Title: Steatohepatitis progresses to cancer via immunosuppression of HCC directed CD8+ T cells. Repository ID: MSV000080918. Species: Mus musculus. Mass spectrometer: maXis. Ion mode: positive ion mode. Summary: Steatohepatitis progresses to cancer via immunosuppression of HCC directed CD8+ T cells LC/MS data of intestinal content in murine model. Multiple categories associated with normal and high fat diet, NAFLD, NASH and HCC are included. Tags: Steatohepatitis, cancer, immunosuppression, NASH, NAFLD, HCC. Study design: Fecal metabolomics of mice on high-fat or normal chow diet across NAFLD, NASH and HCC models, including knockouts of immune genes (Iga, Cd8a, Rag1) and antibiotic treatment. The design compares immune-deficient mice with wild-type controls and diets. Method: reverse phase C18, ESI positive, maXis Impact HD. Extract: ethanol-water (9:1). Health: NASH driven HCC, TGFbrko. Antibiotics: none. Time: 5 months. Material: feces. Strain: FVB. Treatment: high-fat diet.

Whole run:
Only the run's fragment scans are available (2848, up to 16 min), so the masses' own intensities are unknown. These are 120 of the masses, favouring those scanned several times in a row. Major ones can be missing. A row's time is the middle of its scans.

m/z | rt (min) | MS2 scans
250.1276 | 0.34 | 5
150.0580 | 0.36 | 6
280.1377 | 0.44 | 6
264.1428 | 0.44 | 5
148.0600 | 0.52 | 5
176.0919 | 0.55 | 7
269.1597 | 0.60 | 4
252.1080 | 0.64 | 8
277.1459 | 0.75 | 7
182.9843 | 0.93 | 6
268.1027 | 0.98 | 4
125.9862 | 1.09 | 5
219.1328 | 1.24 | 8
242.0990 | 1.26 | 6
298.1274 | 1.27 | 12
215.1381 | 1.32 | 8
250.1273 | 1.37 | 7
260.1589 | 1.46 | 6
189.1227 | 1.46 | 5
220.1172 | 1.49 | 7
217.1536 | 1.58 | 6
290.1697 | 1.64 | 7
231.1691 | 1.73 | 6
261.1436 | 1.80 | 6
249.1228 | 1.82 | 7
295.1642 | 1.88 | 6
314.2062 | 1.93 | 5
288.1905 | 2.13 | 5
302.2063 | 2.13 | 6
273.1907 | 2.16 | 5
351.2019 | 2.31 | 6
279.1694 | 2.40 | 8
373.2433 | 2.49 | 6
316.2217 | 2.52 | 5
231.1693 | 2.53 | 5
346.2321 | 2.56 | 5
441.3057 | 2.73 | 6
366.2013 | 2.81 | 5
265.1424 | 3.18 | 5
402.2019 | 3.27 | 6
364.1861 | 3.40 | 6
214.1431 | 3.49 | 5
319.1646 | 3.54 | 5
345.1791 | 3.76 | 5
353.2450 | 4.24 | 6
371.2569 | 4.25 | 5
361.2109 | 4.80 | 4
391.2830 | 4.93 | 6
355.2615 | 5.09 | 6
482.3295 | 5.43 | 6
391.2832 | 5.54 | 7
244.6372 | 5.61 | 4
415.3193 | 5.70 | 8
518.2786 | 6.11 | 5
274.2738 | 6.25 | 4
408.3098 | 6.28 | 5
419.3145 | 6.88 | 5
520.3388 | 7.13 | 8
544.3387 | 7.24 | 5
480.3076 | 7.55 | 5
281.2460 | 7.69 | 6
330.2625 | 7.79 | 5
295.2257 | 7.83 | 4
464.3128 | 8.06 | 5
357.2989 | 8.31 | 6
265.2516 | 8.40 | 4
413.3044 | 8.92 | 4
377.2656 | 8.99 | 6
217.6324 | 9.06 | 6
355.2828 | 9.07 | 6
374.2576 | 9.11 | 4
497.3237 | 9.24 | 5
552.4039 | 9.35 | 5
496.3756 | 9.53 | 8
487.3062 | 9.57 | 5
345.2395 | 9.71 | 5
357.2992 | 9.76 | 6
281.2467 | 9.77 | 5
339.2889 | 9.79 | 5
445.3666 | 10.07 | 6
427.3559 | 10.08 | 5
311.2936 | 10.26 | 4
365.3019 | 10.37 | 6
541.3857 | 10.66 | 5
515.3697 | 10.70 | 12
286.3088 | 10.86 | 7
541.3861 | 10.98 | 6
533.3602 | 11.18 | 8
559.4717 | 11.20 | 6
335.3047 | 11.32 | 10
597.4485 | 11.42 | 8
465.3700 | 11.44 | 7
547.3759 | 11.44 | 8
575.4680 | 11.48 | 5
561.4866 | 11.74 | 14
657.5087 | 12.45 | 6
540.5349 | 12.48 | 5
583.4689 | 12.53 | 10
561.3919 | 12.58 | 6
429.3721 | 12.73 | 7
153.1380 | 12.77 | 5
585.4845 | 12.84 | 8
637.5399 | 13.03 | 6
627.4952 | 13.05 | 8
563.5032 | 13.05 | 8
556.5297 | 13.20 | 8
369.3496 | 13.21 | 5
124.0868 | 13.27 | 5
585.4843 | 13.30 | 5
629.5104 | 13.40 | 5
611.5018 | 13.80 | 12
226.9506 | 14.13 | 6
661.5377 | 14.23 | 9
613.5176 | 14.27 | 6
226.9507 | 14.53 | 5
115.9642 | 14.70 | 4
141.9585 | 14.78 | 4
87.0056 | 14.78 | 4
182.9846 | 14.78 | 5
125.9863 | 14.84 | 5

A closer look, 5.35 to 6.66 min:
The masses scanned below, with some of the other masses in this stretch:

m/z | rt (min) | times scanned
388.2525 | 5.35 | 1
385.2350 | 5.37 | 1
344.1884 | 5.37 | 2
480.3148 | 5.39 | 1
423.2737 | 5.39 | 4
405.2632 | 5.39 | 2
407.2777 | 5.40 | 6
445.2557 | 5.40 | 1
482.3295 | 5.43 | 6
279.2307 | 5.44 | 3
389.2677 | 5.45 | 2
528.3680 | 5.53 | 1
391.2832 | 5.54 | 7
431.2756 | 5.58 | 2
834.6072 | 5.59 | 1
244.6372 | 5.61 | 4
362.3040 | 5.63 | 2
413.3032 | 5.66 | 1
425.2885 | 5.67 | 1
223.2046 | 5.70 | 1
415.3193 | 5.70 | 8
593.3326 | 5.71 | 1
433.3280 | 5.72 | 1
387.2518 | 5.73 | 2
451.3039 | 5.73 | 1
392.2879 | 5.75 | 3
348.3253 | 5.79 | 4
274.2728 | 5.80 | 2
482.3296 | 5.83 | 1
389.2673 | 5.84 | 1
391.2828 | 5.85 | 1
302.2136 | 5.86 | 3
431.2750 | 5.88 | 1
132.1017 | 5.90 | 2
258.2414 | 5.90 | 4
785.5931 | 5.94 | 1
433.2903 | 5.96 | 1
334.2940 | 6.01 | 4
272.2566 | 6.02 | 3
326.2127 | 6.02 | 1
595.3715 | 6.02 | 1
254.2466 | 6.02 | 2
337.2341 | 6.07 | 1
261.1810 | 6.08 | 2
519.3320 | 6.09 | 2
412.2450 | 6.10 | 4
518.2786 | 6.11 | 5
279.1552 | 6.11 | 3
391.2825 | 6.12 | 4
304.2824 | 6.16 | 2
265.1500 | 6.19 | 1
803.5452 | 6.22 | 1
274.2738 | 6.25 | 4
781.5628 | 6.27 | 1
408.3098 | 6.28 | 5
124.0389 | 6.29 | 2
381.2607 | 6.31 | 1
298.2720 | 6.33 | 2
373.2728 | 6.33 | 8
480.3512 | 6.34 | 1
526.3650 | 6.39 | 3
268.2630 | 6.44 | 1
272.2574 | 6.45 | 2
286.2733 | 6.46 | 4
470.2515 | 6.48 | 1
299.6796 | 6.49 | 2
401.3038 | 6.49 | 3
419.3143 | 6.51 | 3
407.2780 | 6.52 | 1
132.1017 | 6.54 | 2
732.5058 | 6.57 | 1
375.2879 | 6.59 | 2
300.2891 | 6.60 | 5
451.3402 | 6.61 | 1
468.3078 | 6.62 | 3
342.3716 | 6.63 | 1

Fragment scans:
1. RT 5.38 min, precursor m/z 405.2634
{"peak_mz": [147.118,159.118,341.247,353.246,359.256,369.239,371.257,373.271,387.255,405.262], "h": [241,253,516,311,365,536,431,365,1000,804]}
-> The ion is C24H37O5+. (p = 0.99). Class: Steroids and steroid derivatives.
Peaks: 405.262 C24H37O5+ precursor; 387.255 C24H35O4+ (H2O lost); 369.239 C24H33O3+ (2 H2O lost); 359.256 C23H35O3+ (CH2O2 lost); 341.247 C23H33O2+ (CH2O2 + H2O lost)

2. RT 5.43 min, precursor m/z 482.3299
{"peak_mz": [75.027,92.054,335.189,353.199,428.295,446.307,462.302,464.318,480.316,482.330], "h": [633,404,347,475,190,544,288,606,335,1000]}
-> Likely formula C27H47NO4S ([M+H]+, ion C27H48NO4S+). (p = 0.94). Class: Steroids and steroid derivatives.
Ranked candidates for C27H47NO4S [M+H]+: CSCCNC(=O)CCC(C)C1CCC2C3C(O)C(O)C4CC(O)CCC4(C)C3CCC12C, p=26%; CSCCNC(=O)CCC(C)C1CCC2C3C(O)CC4CC(O)CCC4(C)C3CC(O)C12C, p=11%; CSCCNC1CCC2(C)C(C1)CC(O)C1C2CC(O)C2(C)C(C(C)CCC(=O)O)CCC12, p=7%; something else, p=56%
Peaks: 482.330 C27H48NO4S+ precursor; 464.318 C27H46NO3S+ (H2O lost); 446.307 C27H44NO2S+ (2 H2O lost); 428.295 C27H42NOS+ (3 H2O lost); 75.027 C3H7S+

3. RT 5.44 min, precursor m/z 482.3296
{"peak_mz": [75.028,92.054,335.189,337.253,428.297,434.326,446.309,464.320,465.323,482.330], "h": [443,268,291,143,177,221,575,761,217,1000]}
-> Likely formula C27H47NO4S ([M+H]+, ion C27H48NO4S+). (p = 0.95). Class: Steroids and steroid derivatives.
Ranked candidates for C27H47NO4S [M+H]+: CSCCNC(=O)CCC(C)C1CCC2C3C(O)C(O)C4CC(O)CCC4(C)C3CCC12C, p=26%; CSCCNC(=O)CCC(C)C1CCC2C3C(O)CC4CC(O)CCC4(C)C3CC(O)C12C, p=11%; CSCCNC1CCC2(C)C(C1)CC(O)C1C2CC(O)C2(C)C(C(C)CCC(=O)O)CCC12, p=7%; something else, p=56%
Peaks: 482.330 C27H48NO4S+ precursor; 464.320 C27H46NO3S+ (H2O lost); 446.309 C27H44NO2S+ (2 H2O lost); 434.326 C26H44NO4+ (CH4S lost); 428.297 C27H42NOS+ (3 H2O lost); 92.054 C3H10NS+

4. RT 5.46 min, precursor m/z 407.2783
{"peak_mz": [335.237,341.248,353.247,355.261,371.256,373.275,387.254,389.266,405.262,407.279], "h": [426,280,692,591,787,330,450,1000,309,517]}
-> The ion is C24H39O5+. (p = 0.98).
Peaks: 407.279 C24H39O5+ precursor; 389.266 C24H37O4+ (H2O lost); 371.256 C24H35O3+ (2 H2O lost); 353.247 C24H33O2+ (3 H2O lost); 341.248 C23H33O2+; 335.237 C24H31O+

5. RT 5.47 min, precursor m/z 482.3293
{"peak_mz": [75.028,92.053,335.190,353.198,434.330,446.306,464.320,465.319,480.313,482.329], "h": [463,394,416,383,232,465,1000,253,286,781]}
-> Likely formula C27H47NO4S ([M+H]+, ion C27H48NO4S+). (p = 0.93). Class: Steroids and steroid derivatives.
Ranked candidates for C27H47NO4S [M+H]+: CSCCNC(=O)CCC(C)C1CCC2C3C(O)C(O)C4CC(O)CCC4(C)C3CCC12C, p=26%; CSCCNC(=O)CCC(C)C1CCC2C3C(O)CC4CC(O)CCC4(C)C3CC(O)C12C, p=11%; CSCCNC1CCC2(C)C(C1)CC(O)C1C2CC(O)C2(C)C(C(C)CCC(=O)O)CCC12, p=7%; something else, p=56%
Peaks: 482.329 C27H48NO4S+ precursor; 464.320 C27H46NO3S+ (H2O lost); 446.306 C27H44NO2S+ (2 H2O lost); 92.053 C3H10NS+

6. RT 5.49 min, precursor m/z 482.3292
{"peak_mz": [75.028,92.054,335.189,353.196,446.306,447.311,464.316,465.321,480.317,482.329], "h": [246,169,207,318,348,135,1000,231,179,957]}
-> Likely formula C27H47NO4S ([M+H]+, ion C27H48NO4S+). (p = 0.94). Class: Steroids and steroid derivatives.
Ranked candidates for C27H47NO4S [M+H]+: CSCCNC(=O)CCC(C)C1CCC2C3C(O)C(O)C4CC(O)CCC4(C)C3CCC12C, p=26%; CSCCNC(=O)CCC(C)C1CCC2C3C(O)CC4CC(O)CCC4(C)C3CC(O)C12C, p=11%; CSCCNC1CCC2(C)C(C1)CC(O)C1C2CC(O)C2(C)C(C(C)CCC(=O)O)CCC12, p=7%; something else, p=56%
Peaks: 482.329 C27H48NO4S+ precursor; 464.316 C27H46NO3S+ (H2O lost); 446.306 C27H44NO2S+ (2 H2O lost); 92.054 C3H10NS+

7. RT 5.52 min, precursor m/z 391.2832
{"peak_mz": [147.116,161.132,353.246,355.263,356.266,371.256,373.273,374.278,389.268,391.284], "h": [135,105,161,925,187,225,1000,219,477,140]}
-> The ion is C24H39O4+. (p = 1.00). Class: Steroids and steroid derivatives. May be an in-source fragment.
Peaks: 391.284 C24H39O4+ precursor; 373.273 C24H37O3+ (H2O lost); 355.263 C24H35O2+ (2 H2O lost); 161.132 C12H17+; 147.116 C11H15+

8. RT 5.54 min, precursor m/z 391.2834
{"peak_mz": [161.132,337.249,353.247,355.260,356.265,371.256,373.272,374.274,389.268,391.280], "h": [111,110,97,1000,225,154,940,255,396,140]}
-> The ion is C24H39O4+. (p = 1.00). Class: Steroids and steroid derivatives. May be an in-source fragment.
Peaks: 391.280 C24H39O4+ precursor; 373.272 C24H37O3+ (H2O lost); 355.260 C24H35O2+ (2 H2O lost); 161.132 C12H17+

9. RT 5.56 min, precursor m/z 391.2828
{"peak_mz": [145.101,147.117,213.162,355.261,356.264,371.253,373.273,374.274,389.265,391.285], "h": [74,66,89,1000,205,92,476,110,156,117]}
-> The ion is C24H39O4+. (p = 1.00). Class: Steroids and steroid derivatives. May be an in-source fragment.
Peaks: 391.285 C24H39O4+ precursor; 373.273 C24H37O3+ (H2O lost); 355.261 C24H35O2+ (2 H2O lost); 213.162 C16H21+; 147.117 C11H15+; 145.101 C11H13+

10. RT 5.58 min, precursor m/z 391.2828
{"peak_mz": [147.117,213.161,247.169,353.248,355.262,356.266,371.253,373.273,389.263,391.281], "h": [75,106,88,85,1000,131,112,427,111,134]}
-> The ion is C24H39O4+. (p = 1.00). Class: Steroids and steroid derivatives. May be an in-source fragment.
Peaks: 391.281 C24H39O4+ precursor; 373.273 C24H37O3+ (H2O lost); 355.262 C24H35O2+ (2 H2O lost); 247.169 C16H23O2+; 147.117 C11H15+

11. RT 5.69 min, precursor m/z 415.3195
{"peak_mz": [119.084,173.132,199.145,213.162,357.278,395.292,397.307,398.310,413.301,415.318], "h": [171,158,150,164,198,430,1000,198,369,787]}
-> The ion is C27H43O3+. (p = 0.99). Class: Steroids and steroid derivatives.
Peaks: 415.318 C27H43O3+ precursor; 397.307 C27H41O2+ (H2O lost); 357.278 C24H37O2+ (C3H6O lost); 213.162 C16H21+; 173.132 C13H17+; 119.084 C9H11+

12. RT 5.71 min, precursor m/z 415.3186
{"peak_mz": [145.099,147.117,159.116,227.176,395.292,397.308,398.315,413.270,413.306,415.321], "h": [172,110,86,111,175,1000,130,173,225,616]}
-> The ion is C27H43O3+. (p = 1.00). Class: Steroids and steroid derivatives.
Peaks: 415.321 C27H43O3+ precursor; 397.308 C27H41O2+ (H2O lost); 159.116 C12H15+; 147.117 C11H15+

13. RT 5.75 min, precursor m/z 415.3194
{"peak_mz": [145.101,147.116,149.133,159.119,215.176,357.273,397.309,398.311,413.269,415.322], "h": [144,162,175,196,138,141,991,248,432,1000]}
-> The ion is C27H43O3+. (p = 0.99). Class: Steroids and steroid derivatives.
Peaks: 415.322 C27H43O3+ precursor; 397.309 C27H41O2+ (H2O lost); 149.133 C11H17+; 147.116 C11H15+; 145.101 C11H13+

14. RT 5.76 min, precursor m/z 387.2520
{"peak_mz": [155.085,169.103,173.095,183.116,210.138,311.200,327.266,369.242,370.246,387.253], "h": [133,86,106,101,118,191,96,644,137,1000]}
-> The ion is C24H35O4+. (p = 1.00). Class: Steroids and steroid derivatives.
Ranked candidates: 12alpha-hydroxy-3-oxochola-4,6-dien-24-oate, CC(CCC(=O)O)C1CCC2C3C=CC4=CC(=O)CCC4(C)C3CC(O)C12C as [M+H]+, p=30%; 7alpha,12alpha-dihydroxy-3-oxochol-4-en-24-oate, CC(CCC(=O)O)C1CCC2C3C(O)CC4=CC(=O)CCC4(C)C3CC(O)C12C as [M+H-H2O]+, p=5%; something else, p=65%
Peaks: 387.253 C24H35O4+ precursor; 369.242 C24H33O3+ (H2O lost); 311.200 C21H27O2+ (C3H8O2 lost); 183.116 C14H15+; 173.095 C12H13O+; 155.085 C12H11+

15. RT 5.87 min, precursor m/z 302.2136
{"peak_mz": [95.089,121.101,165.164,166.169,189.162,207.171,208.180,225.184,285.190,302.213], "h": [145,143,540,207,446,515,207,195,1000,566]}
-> The ion is C16H32NO2S+. (p = 0.97).
Peaks: 302.213 C16H32NO2S+ precursor; 285.190 C16H29O2S+ (NH3 lost); 225.184 C14H25O2+ (C2H7NS lost); 189.162 C14H21+; 165.164 C12H21+; 121.101 C9H13+

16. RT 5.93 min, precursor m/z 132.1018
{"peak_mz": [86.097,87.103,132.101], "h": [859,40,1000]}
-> Likely formula C6H13NO2 ([M+H]+, ion C6H14NO2+). (p = 0.99). Class: Carboxylic acids and derivatives.
Ranked candidates for C6H13NO2 [M+H]+: Leucine, CC(C)CC(N)C(=O)O, p=28%; Isoleucine, CCC(C)C(N)C(=O)O, p=8%; something else, p=64%
Peaks: 132.101 C6H14NO2+ precursor; 86.097 C5H12N+ (CH2O2 lost)

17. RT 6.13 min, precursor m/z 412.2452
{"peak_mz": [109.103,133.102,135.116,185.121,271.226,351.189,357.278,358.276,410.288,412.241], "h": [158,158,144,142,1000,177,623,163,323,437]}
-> [M+H]+ of LPE 13:0, C18H38NO7P (rule-based lipid annotation).
Peaks: 412.241 C18H39NO7P+ precursor; 271.226 C16H31O3+; 135.116 C10H15+; 133.102 C10H13+

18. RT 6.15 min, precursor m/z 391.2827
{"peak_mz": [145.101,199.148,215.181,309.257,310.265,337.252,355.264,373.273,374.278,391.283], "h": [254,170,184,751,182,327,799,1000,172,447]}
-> Level 3: C24H38O4 | [M+H]+ | 12-Ketolithocholic acid or isomer | CC(CCC(=O)O)C1CCC2C3CCC4CC(O)CCC4(C)C3CC(=O)C12C. Compound class: Lipids and lipid-like molecules / Steroids and steroid derivatives.
Peaks: 391.283 C24H39O4+ precursor; 373.273 C24H37O3+ (H2O lost); 355.264 C24H35O2+ (2 H2O lost); 337.252 C24H33O+ (3 H2O lost); 309.257 C23H33+; 199.148 C15H19+; 145.101 C11H13+

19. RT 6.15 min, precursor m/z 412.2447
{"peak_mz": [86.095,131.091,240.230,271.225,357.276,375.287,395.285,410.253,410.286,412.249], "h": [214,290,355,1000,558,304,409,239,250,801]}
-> [M+H]+ of LPE 13:0, C18H38NO7P (rule-based lipid annotation).
Peaks: 412.249 C18H39NO7P+ precursor; 271.225 C16H31O3+

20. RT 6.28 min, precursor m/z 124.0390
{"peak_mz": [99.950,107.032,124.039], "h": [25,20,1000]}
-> Tentative composition C6H6NO2+. This scan alone may not settle the call.

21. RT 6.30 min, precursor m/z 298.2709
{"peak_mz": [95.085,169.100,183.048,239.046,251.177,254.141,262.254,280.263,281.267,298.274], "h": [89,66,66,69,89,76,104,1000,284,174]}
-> The ion is C18H36NO2+. This scan alone may not settle the call. (p = 0.95).
Peaks: 298.274 C18H36NO2+ precursor; 280.263 C18H34NO+ (H2O lost); 262.254 C18H32N+ (2 H2O lost); 95.085 C7H11+

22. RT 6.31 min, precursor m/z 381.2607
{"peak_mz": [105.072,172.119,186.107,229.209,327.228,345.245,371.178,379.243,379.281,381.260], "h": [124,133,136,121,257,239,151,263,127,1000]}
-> Tentative composition C20H38NaO5+. This scan alone may not settle the call.

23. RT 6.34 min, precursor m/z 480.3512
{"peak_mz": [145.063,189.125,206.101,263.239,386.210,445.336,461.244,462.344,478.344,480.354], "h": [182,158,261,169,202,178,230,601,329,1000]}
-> Tentative composition C24H50NO8+. This scan alone may not settle the call.

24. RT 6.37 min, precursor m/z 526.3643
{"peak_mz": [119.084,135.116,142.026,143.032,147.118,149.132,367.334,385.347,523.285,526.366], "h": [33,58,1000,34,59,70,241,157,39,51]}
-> Precursor loses C2H8NO4P to 385.347. Fragments with one fitting formula: 149.132 C11H17+, 147.118 C11H15+. No confident formula. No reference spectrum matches. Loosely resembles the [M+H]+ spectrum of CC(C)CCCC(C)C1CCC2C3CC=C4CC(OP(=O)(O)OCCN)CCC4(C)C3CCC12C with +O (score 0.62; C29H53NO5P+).

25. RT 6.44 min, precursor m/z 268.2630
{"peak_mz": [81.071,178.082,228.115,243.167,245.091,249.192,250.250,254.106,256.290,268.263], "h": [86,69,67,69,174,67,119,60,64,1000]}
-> Tentative composition C17H34NO+.

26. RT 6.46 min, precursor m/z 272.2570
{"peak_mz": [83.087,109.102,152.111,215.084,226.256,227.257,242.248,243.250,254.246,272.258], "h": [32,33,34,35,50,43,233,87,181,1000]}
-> Likely formula C16H33NO2 ([M+H]+, ion C16H34NO2+).

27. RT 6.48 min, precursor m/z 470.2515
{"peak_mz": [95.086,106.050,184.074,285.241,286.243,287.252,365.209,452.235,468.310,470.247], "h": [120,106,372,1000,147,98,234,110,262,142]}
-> Tentatively the lipid LPS 14:0 (C20H40NO9P, [M+H]+). (p = 0.52).
Peaks: 470.247 C20H41NO9P+ precursor; 365.209 C17H34O6P+; 285.241 C17H33O3+; 184.074 C5H15NO4P+; 106.050 C3H8NO3+; 95.086 C7H11+

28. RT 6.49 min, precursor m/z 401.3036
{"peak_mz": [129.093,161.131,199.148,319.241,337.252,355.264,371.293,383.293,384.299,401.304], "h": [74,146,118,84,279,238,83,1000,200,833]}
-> Tentatively CCOC(=O)CCC(C)C1CCC2C3C(O)C(O)C4CC(O)CCC4(C)C3CCC12C or a related isomer (C26H44O5, [M+H-2H2O]+). (p = 0.51). Class: Steroids and steroid derivatives.
Ranked candidates for C26H44O5 [M+H-2H2O]+: CCOC(=O)CCC(C)C1CCC2C3C(O)C(O)C4CC(O)CCC4(C)C3CCC12C, p=40%; something else, p=60%
Peaks: 401.304 C26H41O3+ precursor; 383.293 C26H39O2+ (H2O lost); 371.293 C25H39O2+ (CH2O lost); 355.264 C24H35O2+ (C2H6O lost); 337.252 C24H33O+; 319.241 C24H31+; 199.148 C15H19+

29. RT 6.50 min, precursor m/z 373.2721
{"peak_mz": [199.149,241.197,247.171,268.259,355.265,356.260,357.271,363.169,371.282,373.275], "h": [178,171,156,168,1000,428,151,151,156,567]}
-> The ion is C24H37O3+.

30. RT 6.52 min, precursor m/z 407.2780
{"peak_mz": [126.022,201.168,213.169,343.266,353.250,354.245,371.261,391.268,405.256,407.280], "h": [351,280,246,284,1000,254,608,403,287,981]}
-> The ion is C24H39O5+. Some main peaks are unassigned, so the spectrum may be mixed.

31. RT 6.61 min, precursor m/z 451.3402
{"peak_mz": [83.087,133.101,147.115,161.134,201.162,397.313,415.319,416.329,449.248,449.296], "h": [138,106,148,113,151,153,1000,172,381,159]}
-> Tentative composition C27H47O5+. (p = 0.83). Class: Steroids and steroid derivatives.
Ranked candidates for C27H46O5 [M+H]+: COCCOC(=O)CCC(C)C1CCC2C3C(O)CC4CC(O)CCC4(C)C3CCC12C, p=4%; CCC1C(O)C2C(CCC3(C)C2CC(O)C3C(C)CCC(=O)OC)C2(C)CCC(O)CC12, p=4%; CC(CCCC(C)C1CCC2C3C(O)C(O)C4CC(O)CCC4(C)C3CCC12C)C(=O)O, p=3%; something else, p=89%
Peaks: 415.319 C27H43O3+ (2 H2O lost); 397.313 C27H41O2+ (3 H2O lost); 201.162 C15H21+; 161.134 C12H17+; 147.115 C11H15+; 133.101 C10H13+

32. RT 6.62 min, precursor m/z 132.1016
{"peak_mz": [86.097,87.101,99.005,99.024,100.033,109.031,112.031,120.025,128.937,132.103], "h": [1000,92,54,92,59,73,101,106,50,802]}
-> Likely formula C6H13NO2 ([M+H]+, ion C6H14NO2+). (p = 0.88). Class: Carboxylic acids and derivatives. This scan alone may not settle the call.
Ranked candidates for C6H13NO2 [M+H]+: Leucine, CC(C)CC(N)C(=O)O, p=24%; something else, p=76%
Peaks: 132.103 C6H14NO2+ precursor; 86.097 C5H12N+ (CH2O2 lost)

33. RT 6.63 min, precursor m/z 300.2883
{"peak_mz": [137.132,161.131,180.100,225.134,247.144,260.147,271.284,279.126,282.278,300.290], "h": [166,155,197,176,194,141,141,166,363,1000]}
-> The ion is C18H38NO2+. Some main peaks are unassigned, so the spectrum may be mixed.

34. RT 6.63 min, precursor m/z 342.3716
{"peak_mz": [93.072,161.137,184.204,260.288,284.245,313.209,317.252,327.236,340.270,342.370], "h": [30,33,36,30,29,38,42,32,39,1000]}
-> The ion is C22H48NO+. This scan alone may not settle the call.

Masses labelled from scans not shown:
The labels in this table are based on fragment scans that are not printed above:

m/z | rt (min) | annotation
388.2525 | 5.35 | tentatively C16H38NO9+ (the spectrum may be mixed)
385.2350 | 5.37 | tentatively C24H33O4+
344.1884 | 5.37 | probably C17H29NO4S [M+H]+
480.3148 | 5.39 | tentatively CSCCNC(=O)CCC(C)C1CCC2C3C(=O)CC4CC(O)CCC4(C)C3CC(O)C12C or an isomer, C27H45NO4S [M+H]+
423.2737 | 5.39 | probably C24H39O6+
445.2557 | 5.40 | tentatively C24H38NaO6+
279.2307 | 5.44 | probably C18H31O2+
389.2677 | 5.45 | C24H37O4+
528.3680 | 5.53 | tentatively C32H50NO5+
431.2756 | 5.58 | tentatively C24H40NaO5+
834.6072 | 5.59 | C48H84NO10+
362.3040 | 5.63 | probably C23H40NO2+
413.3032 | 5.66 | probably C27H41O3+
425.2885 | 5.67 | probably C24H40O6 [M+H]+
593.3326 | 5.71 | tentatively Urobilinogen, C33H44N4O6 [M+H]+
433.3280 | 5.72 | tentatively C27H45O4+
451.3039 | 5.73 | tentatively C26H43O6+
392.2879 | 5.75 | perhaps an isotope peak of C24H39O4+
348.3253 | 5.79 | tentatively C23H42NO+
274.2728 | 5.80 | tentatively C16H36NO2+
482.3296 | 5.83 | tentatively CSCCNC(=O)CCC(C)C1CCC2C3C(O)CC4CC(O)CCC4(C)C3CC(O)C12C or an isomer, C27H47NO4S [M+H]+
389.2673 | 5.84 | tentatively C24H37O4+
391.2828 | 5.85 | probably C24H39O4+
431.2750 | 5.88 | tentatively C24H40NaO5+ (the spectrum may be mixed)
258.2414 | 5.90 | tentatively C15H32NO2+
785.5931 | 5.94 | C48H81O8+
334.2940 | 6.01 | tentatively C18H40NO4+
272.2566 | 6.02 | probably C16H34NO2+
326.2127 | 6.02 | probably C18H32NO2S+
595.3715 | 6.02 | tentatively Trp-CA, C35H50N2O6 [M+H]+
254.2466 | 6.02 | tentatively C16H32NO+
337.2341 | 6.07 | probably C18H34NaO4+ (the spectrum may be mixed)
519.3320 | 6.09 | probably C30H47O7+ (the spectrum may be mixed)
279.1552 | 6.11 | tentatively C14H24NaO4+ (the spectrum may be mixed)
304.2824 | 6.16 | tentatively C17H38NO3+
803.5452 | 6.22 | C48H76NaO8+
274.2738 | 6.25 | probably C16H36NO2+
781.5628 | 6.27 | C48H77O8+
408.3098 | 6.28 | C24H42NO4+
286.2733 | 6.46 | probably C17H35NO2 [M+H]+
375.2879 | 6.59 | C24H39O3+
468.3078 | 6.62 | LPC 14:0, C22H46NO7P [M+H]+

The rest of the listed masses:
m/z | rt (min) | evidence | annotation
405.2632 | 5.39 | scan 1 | C24H37O5+
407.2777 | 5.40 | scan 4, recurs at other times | C24H39O5+ (perhaps background, or a peak's tail)
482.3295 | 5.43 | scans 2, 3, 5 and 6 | probably C27H47NO4S [M+H]+
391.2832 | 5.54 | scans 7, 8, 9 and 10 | C24H39O4+
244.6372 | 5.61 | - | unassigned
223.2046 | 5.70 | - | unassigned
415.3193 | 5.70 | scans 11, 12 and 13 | C27H43O3+
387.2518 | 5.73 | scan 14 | C24H35O4+
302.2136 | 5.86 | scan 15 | C16H32NO2S+
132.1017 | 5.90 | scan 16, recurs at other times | probably C6H13NO2 [M+H]+ (perhaps background, or a peak's tail)
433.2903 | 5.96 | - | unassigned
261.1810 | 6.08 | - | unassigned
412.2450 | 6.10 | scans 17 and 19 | LPE 13:0, C18H38NO7P [M+H]+
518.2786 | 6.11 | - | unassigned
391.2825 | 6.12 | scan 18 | tentatively 12-Ketolithocholic acid or an isomer, C24H38O4 [M+H]+
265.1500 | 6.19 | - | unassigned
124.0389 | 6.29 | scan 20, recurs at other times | tentatively C6H6NO2+ (perhaps background, or a peak's tail)
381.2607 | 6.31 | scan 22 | tentatively C20H38NaO5+
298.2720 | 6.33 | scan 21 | probably C18H36NO2+
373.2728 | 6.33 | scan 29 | probably C24H37O3+
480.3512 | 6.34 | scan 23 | tentatively C24H50NO8+
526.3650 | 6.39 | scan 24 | unassigned
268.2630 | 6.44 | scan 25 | tentatively C17H34NO+
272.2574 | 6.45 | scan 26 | probably C16H33NO2 [M+H]+
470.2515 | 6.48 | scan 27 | tentatively LPS 14:0, C20H40NO9P [M+H]+
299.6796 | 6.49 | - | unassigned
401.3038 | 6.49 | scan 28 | tentatively CCOC(=O)CCC(C)C1CCC2C3C(O)C(O)C4CC(O)CCC4(C)C3CCC12C or an isomer, C26H44O5 [M+H-2H2O]+
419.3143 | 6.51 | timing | probably [M+H-H2O]+ of the molecule that gives 401.3038 (C26H44O5)
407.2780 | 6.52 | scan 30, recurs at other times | probably C24H39O5+ (the spectrum may be mixed) (perhaps background, or a peak's tail)
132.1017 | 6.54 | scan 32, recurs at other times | probably C6H13NO2 [M+H]+ (perhaps background, or a peak's tail)
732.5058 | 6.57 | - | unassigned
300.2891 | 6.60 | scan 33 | probably C18H38NO2+ (the spectrum may be mixed)
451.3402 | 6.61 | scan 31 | tentatively C27H47O5+
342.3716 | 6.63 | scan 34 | probably C22H48NO+

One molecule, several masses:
- At 6.49 min, 2 masses probably come from one molecule, tentatively CCOC(=O)CCC(C)C1CCC2C3C(O)C(O)C4CC(O)CCC4(C)C3CCC12C or an isomer (C26H44O5): 401.3038 [M+H-2H2O]+ and 419.3143 [M+H-H2O]+.